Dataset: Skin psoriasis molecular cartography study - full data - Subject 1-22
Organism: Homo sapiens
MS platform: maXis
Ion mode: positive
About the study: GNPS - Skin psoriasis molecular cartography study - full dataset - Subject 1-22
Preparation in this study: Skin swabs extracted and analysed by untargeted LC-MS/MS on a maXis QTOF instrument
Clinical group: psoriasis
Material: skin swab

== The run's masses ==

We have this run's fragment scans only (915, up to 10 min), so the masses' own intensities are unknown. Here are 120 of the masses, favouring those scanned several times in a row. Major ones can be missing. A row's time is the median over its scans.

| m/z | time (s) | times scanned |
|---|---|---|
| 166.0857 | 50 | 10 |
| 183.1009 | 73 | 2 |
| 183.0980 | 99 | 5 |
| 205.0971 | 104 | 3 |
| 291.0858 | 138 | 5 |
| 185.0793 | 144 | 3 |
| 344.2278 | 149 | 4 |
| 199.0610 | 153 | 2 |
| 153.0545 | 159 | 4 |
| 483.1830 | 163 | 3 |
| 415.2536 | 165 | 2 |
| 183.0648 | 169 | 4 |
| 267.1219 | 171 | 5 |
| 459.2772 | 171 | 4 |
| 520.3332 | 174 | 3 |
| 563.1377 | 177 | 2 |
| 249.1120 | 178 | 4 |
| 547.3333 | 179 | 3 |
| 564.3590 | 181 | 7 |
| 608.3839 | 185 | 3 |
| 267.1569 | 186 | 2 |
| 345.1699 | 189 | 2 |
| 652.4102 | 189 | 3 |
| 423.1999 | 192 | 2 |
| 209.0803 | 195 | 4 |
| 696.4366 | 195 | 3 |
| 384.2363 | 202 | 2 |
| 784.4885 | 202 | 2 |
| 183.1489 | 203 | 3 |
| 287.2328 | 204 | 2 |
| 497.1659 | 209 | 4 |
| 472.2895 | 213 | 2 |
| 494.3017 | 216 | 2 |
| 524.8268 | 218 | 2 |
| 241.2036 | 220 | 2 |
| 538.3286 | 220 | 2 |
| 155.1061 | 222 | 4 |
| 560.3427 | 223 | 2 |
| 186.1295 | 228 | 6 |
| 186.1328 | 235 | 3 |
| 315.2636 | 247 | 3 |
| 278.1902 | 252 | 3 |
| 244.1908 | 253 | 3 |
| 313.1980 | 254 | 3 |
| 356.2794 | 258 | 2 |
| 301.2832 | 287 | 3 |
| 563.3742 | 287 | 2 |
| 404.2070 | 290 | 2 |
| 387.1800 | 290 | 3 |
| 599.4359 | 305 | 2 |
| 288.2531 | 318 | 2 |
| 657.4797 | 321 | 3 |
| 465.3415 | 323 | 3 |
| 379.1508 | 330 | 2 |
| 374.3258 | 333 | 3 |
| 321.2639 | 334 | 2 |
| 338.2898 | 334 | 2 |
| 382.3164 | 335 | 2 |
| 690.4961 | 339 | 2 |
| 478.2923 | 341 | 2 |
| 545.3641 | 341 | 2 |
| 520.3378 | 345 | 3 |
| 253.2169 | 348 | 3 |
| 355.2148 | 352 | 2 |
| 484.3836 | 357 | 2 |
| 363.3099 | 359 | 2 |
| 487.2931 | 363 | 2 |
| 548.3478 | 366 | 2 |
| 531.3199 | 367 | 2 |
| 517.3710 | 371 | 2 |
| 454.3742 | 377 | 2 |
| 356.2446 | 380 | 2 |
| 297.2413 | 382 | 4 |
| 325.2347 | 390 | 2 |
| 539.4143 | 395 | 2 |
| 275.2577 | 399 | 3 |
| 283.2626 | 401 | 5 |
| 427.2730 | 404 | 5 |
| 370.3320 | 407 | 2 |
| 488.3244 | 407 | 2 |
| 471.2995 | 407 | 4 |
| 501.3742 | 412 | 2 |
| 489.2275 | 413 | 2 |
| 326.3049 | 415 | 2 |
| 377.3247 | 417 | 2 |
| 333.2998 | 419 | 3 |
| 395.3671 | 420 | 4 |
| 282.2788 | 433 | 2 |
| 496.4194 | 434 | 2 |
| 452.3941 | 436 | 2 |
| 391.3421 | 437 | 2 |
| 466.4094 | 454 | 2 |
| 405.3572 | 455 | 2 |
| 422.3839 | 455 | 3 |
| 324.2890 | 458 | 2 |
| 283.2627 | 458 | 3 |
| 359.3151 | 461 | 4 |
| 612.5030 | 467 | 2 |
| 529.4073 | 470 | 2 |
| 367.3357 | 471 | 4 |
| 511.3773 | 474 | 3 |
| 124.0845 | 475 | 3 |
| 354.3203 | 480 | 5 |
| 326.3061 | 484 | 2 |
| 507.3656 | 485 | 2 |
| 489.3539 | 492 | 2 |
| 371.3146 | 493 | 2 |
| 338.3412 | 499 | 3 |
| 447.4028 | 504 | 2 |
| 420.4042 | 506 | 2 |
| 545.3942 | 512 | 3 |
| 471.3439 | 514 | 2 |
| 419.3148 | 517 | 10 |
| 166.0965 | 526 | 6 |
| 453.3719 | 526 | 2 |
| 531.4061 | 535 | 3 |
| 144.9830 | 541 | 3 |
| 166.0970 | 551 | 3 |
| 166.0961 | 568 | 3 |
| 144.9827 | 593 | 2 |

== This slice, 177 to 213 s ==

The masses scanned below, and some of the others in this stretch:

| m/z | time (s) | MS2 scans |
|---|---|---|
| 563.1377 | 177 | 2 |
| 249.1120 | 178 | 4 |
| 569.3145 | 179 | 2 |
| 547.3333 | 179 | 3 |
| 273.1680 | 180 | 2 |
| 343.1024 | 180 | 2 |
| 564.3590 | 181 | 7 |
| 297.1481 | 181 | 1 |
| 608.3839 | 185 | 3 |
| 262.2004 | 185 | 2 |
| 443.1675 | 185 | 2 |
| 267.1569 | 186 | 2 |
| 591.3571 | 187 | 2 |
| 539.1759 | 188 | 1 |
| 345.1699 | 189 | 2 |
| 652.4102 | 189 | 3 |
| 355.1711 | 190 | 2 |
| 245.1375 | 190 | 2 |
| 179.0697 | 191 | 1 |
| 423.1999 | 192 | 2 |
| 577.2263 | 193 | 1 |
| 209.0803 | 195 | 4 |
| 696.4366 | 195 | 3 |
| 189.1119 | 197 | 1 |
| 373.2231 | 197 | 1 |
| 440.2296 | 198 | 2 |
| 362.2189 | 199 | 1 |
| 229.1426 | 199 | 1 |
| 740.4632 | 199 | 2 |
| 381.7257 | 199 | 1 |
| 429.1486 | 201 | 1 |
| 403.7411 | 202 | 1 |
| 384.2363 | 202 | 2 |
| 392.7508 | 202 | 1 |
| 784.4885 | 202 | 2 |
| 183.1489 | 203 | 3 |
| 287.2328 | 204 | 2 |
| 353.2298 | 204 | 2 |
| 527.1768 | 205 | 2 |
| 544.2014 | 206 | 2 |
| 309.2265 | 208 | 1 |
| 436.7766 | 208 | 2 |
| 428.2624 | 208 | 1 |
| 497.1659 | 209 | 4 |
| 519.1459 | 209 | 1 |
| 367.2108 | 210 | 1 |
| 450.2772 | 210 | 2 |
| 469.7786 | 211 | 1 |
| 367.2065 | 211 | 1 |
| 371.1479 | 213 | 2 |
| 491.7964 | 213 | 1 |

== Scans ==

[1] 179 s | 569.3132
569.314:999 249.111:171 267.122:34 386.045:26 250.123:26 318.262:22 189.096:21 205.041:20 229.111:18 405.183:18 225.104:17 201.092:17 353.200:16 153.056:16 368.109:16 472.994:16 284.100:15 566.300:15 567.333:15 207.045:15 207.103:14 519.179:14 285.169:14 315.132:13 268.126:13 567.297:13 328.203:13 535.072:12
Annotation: [M+Na]+ of C24H50O13; best candidate, uncertain: dodecaethylene glycol, OCCOCCOCCOCCOCCOCCOCCOCCOCCOCCOCCOCCO. This ion alone may not settle the call. Estimated probability 0.69.
Assigned peaks:
  m/z 569.314 precursor
  m/z 267.122 C14H19O5+
  m/z 207.103 C12H15O3+
  m/z 201.092 C13H13O2+
  m/z 153.056 C8H9O3+

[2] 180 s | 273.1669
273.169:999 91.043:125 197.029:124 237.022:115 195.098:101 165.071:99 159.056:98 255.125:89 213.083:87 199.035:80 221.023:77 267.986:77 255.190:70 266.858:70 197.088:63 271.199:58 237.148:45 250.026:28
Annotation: The ion is C12H26NaO5+. This ion alone may not settle the call.

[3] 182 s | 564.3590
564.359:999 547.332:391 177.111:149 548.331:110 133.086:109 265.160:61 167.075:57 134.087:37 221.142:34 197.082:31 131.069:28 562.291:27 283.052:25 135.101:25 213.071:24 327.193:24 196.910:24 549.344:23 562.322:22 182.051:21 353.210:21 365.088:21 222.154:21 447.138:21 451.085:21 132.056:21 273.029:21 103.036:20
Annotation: Elutes with scan 1, and the two masses fit one molecule, C24H50O13, as [M+Na]+ there and [M+NH4]+ here. So this ion is probably C24H54NO13+.
Assigned peaks:
  m/z 564.359 precursor
  m/z 548.331 C23H50NO13+ (loss of CH4)
  m/z 547.332 C24H51O13+ (loss of NH3)
  m/z 265.160 C19H21O+
  m/z 197.082 C10H13O4+
  m/z 177.111 C8H17O4+
  m/z 135.101 C6H15O3+
  m/z 133.086 C6H13O3+

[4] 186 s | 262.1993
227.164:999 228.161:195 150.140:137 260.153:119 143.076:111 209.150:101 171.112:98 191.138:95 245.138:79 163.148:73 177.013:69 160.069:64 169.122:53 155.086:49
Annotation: Likely formula C13H24O4 ([M+NH4]+, ion C13H28NO4+). Estimated probability 0.92.
Assigned peaks:
  m/z 228.161 C12H22NO3+
  m/z 227.164 C13H23O3+ (loss of H2O + NH3)
  m/z 169.122 C10H17O2+
  m/z 163.148 C12H19+

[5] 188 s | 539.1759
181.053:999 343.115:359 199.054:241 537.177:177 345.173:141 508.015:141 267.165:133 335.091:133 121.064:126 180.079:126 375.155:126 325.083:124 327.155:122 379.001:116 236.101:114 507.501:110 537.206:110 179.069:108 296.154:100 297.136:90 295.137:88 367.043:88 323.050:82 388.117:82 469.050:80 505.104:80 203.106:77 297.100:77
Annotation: Ion formula probably C25H31O13+. A better scan would help confirm this. Much of the strong signal is not assigned to this ion.

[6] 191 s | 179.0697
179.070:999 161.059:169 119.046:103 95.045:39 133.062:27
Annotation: Likely formula C10H10O3 ([M+H]+, ion C10H11O3+). Estimated probability 0.98.
Possible structures for C10H10O3 [M+H]+ (probability):
  Coniferyl aldehyde, COc1cc(C=CC=O)ccc1O 30%
  other 70%
Assigned peaks:
  m/z 179.070 precursor
  m/z 161.059 C10H9O2+ (loss of H2O)

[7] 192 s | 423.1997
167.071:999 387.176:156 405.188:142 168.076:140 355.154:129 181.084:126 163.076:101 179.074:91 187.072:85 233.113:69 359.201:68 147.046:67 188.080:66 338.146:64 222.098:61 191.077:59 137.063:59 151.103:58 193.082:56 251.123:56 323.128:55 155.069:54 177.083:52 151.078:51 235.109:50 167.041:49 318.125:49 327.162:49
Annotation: Likely formula C22H30O8 ([M+H]+, ion C22H31O8+). A better scan would help confirm this. Estimated probability 0.75.
Possible structures for C22H30O8 [M+H]+ (probability):
  5,5'-Dimethoxysecoisolariciresinol, COc1cc(CC(CO)C(CO)Cc2cc(OC)c(O)c(OC)c2)cc(OC)c1O 28%
  other 72%
Assigned peaks:
  m/z 405.188 C22H29O7+ (loss of H2O)
  m/z 355.154 C21H23O5+
  m/z 323.128 C20H19O4+
  m/z 167.071 C9H11O3+
  m/z 163.076 C10H11O2+

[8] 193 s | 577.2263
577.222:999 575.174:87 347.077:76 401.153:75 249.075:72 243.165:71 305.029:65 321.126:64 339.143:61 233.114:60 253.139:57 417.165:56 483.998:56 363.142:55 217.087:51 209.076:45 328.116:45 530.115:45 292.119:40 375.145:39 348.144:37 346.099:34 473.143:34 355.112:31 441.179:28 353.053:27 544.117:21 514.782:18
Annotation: Ion formula probably C27H38NaO12+. This ion alone may not settle the call. Estimated probability 0.72.
Assigned peaks:
  m/z 577.222 precursor
  m/z 375.145 C20H23O7+
  m/z 348.144 C15H24O9+•
  m/z 347.077 C17H15O8+
  m/z 328.116 C15H20O8+•
  m/z 305.029 C14H9O8+
  m/z 253.139 C12H22NaO4+
  m/z 249.075 C13H13O5+
  m/z 233.114 C12H18NaO3+
  m/z 217.087 C13H13O3+

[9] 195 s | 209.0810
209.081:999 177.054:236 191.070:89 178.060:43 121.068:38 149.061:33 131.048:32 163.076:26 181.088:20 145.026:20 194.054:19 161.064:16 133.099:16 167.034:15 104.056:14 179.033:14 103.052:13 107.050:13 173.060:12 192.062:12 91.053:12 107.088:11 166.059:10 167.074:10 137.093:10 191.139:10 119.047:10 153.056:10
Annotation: Likely formula C11H12O4 ([M+H]+, ion C11H13O4+). Estimated probability 0.92.
Possible structures for C11H12O4 [M+H]+ (probability):
  Sinapaldehyde, COc1cc(C=CC=O)cc(OC)c1O 34%
  Methyl ferulate, COC(=O)C=Cc1ccc(O)c(OC)c1 4%
  other 62%
Assigned peaks:
  m/z 209.081 precursor
  m/z 191.070 C11H11O3+ (loss of H2O)
  m/z 179.033 C9H7O4+ (loss of C2H6)
  m/z 177.054 C10H9O3+ (loss of CH4O)
  m/z 173.060 C11H9O2+ (loss of 2 H2O)
  m/z 167.034 C8H7O4+ (loss of C3H6)
  m/z 163.076 C10H11O2+ (loss of CH2O2)
  m/z 131.048 C9H7O+ (loss of C2H6O3)
  m/z 107.050 C7H7O+
  m/z 91.053 C7H7+

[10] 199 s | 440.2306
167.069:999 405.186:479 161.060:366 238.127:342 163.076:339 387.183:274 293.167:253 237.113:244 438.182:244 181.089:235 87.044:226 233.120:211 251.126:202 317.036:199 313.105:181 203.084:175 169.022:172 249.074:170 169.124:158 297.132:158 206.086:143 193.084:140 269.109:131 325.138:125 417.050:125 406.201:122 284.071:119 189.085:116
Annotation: Ion formula probably C22H34NO8+. A better scan would help confirm this. Estimated probability 0.70.
Assigned peaks:
  m/z 406.201 C22H30O7+•
  m/z 297.132 C15H21O6+
  m/z 251.126 C14H19O4+
  m/z 249.074 C13H13O5+
  m/z 238.127 C9H20NO6+
  m/z 237.113 C13H17O4+
  m/z 233.120 C17H15N+•
  m/z 203.084 C16H11+
  m/z 181.089 C13H11N+•
  m/z 167.069 C9H11O3+
  m/z 163.076 C10H11O2+
  m/z 161.060 C10H9O2+
  m/z 87.044 C4H7O2+

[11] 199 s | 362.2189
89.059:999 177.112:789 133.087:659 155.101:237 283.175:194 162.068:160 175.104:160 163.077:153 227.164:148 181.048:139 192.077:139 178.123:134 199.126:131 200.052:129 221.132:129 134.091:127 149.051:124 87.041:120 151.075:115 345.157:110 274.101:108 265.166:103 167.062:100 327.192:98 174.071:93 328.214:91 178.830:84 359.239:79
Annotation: Small ions: 89.059 C4H9O2+. Candidate ion formulas, none certain: C17H32NO7+, score 0.10. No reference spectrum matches.

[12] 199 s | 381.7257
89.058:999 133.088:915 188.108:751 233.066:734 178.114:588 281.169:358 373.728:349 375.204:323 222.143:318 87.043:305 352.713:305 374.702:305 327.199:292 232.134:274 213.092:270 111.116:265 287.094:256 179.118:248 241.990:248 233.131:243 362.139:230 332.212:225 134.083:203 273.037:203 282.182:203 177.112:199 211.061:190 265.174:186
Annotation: Small ions: 111.116 C8H15+, 87.043 C4H7O2+. No formula scored well. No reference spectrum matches.

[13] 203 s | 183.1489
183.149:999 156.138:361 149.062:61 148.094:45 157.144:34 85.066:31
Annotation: Likely formula C10H18N2O ([M+H]+, ion C10H19N2O+). Estimated probability 0.92.
Assigned peaks:
  m/z 183.149 precursor
  m/z 156.138 C9H18NO+ (loss of HCN)

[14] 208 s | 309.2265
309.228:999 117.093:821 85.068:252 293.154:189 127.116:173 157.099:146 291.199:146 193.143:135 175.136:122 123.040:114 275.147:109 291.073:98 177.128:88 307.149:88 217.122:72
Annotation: The ion is C15H33O6+. A better scan would help confirm this. Much of the strong signal is not assigned to this ion.

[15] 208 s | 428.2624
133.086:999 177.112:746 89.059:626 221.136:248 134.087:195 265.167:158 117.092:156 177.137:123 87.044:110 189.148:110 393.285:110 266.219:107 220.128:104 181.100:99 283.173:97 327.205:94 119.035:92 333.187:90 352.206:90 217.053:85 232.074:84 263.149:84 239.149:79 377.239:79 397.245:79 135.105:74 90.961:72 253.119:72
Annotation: Ion formula probably C22H38NO7+. A better scan would help confirm this. Estimated probability 0.79.
Assigned peaks:
  m/z 283.173 C12H27O7+
  m/z 265.167 C15H23NO3+•
  m/z 263.149 C12H23O6+
  m/z 239.149 C10H23O6+
  m/z 189.148 C10H21O3+
  m/z 181.100 C14H13+
  m/z 177.112 C8H17O4+
  m/z 133.086 C6H13O3+
  m/z 119.035 C4H7O4+
  m/z 117.092 C6H13O2+
  m/z 89.059 C4H9O2+
  m/z 87.044 C4H7O2+

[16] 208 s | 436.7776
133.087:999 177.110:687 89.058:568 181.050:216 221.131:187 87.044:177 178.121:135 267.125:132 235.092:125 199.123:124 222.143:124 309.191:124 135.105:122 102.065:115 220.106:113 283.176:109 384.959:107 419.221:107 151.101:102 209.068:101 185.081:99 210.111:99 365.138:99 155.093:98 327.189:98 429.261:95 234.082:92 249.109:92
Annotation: Small ions: 102.065 C3H8N3O+, 87.044 C4H7O2+. No formula scored well. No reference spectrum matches.

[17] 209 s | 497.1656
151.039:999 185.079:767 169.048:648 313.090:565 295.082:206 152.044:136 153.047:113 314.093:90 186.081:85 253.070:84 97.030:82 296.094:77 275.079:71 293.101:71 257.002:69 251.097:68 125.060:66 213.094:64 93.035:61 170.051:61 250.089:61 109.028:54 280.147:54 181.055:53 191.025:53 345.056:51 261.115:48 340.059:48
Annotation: Likely formula C23H28O12 ([M+H]+, ion C23H29O12+). Estimated probability 0.95. Likely class: Tannins.
Possible structures for C23H28O12 [M+H]+ (probability):
  COc1cc(C(=O)OCC2OC(Oc3cc(OC)c(OC)c(OC)c3)C(O)C(O)C2O)ccc1O 44%
  other 56%
Assigned peaks:
  m/z 313.090 C14H17O8+
  m/z 295.082 C14H15O7+
  m/z 293.101 C15H17O6+
  m/z 253.070 C12H13O6+
  m/z 185.079 C9H13O4+
  m/z 151.039 C8H7O3+
  m/z 125.060 C7H9O2+
  m/z 109.028 C6H5O2+

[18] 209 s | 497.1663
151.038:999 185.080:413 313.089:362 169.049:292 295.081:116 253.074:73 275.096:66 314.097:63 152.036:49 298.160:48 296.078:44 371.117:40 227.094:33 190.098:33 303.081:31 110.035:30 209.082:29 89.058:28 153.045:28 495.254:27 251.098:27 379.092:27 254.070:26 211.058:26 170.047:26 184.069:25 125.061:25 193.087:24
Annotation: Likely formula C23H28O12 ([M+H]+, ion C23H29O12+). Estimated probability 0.95. Likely class: Tannins.
Possible structures for C23H28O12 [M+H]+ (probability):
  COc1cc(C(=O)OCC2OC(Oc3cc(OC)c(OC)c(OC)c3)C(O)C(O)C2O)ccc1O 44%
  other 56%
Assigned peaks:
  m/z 313.089 C14H17O8+
  m/z 295.081 C14H15O7+
  m/z 275.096 C8H19O10+
  m/z 185.080 C9H13O4+
  m/z 169.049 C8H9O4+
  m/z 151.038 C8H7O3+

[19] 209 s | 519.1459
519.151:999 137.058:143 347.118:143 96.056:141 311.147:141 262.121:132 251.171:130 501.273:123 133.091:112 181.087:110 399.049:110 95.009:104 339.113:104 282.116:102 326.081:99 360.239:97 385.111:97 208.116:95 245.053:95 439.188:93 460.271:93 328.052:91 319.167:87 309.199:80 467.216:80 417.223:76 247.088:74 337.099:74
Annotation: Appears at about the same time as scan 17, and together they fit one molecule, C23H28O12, as [M+H]+ there and [M+Na]+ here. That would make the ion C23H28NaO12+.

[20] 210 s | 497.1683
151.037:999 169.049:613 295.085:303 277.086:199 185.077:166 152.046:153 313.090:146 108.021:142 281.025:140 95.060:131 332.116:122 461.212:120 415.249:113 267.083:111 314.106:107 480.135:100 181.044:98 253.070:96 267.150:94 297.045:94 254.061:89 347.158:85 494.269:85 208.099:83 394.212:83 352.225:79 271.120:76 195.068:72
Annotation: Ion formula probably C23H29O12+. A better scan would help confirm this. Much of the strong signal is not assigned to this ion.

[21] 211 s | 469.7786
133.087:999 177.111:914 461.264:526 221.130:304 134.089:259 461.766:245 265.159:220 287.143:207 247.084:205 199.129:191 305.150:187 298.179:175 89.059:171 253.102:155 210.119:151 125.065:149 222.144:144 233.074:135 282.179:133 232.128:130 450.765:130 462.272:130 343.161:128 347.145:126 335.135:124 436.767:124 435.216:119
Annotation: Small ions: 133.087 C6H13O3+, 89.059 C4H9O2+. No formula scored well. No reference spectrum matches.

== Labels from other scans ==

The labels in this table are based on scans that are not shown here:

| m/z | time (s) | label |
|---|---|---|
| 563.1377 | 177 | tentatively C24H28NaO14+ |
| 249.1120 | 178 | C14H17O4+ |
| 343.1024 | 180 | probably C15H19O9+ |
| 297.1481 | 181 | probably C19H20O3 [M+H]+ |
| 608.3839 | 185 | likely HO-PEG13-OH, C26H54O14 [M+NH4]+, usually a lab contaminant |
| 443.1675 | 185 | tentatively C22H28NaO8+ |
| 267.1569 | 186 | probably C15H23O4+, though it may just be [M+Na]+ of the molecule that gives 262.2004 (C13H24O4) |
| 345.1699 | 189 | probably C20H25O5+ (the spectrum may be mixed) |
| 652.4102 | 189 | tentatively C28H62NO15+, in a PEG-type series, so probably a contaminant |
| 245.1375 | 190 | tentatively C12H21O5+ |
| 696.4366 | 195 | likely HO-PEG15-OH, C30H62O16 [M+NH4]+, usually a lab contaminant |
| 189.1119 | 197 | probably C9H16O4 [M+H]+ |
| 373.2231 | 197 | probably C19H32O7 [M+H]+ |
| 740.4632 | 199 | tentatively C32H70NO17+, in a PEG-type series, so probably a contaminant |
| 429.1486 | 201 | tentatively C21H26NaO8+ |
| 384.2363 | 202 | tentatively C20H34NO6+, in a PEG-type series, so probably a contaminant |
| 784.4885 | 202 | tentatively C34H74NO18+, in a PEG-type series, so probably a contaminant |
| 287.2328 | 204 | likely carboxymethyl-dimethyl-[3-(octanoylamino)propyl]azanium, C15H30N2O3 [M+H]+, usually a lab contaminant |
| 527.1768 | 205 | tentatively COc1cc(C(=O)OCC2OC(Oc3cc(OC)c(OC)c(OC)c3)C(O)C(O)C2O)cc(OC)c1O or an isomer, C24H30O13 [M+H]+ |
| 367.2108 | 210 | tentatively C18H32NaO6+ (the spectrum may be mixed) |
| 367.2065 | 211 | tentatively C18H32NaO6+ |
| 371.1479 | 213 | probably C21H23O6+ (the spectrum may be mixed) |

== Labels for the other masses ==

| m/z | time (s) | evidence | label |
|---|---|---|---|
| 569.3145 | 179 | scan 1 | tentatively dodecaethylene glycol, C24H50O13 [M+Na]+, usually a lab contaminant |
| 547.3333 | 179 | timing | probably [M+H]+ of the molecule that gives 569.3145 (tentatively dodecaethylene glycol), usually a lab contaminant |
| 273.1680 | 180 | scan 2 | probably C12H26NaO5+ |
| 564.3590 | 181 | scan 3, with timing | probably [M+NH4]+ of the molecule that gives 569.3145 (tentatively dodecaethylene glycol), usually a lab contaminant |
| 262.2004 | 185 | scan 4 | probably C13H24O4 [M+NH4]+ |
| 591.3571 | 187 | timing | probably [M+H]+ of the molecule that gives 608.3839 (likely HO-PEG13-OH), usually a lab contaminant |
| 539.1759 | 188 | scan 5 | tentatively C25H31O13+ (the spectrum may be mixed) |
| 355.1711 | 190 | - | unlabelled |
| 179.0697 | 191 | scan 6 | probably C10H10O3 [M+H]+ |
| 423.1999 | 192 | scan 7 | probably C22H30O8 [M+H]+ |
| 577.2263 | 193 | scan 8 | tentatively C27H38NaO12+ |
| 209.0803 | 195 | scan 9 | probably C11H12O4 [M+H]+ |
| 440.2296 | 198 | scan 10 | tentatively C22H34NO8+ |
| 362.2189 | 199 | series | probably a PEG-type polymer or detergent, one of a series 44.026 Da apart in neutral mass |
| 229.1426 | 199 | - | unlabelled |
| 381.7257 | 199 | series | probably a PEG-type polymer or detergent, one of a series 44.026 Da apart in neutral mass |
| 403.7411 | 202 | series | probably a PEG-type polymer or detergent, one of a series 44.026 Da apart in neutral mass |
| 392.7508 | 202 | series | probably a PEG-type polymer or detergent, one of a series 44.026 Da apart in neutral mass |
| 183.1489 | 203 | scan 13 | probably C10H18N2O [M+H]+ |
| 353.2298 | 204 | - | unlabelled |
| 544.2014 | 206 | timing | probably [M+NH4]+ of the molecule that gives 527.1768 (C24H30O13) |
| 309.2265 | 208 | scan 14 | probably C15H33O6+ (the spectrum may be mixed) |
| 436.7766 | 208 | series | probably a PEG-type polymer or detergent, one of a series 44.026 Da apart in neutral mass |
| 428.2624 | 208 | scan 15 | tentatively C22H38NO7+, in a PEG-type series, so probably a contaminant |
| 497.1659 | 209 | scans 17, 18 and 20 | probably C23H28O12 [M+H]+ |
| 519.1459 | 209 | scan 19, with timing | probably [M+Na]+ of the molecule that gives 497.1659 (C23H28O12) |
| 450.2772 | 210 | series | probably a PEG-type polymer or detergent, one of a series 44.026 Da apart in neutral mass |
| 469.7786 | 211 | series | probably a PEG-type polymer or detergent, one of a series 44.026 Da apart in neutral mass |
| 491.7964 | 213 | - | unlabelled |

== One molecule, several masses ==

- At 179 s, 3 masses probably come from one molecule, tentatively dodecaethylene glycol (C24H50O13), usually a lab contaminant: 569.3145 [M+Na]+, 547.3333 [M+H]+ and 564.3590 [M+NH4]+.
- At 185 s, 2 masses probably come from one molecule, likely HO-PEG13-OH (C26H54O14), usually a lab contaminant: 608.3839 [M+NH4]+ and 591.3571 [M+H]+.
- At 205 s, 2 masses probably come from one molecule, tentatively COc1cc(C(=O)OCC2OC(Oc3cc(OC)c(OC)c(OC)c3)C(O)C(O)C2O)cc(OC)c1O or an isomer (C24H30O13): 527.1768 [M+H]+ and 544.2014 [M+NH4]+.
- At 209 s, 2 masses probably come from one molecule, C23H28O12: 497.1659 [M+H]+ and 519.1459 [M+Na]+.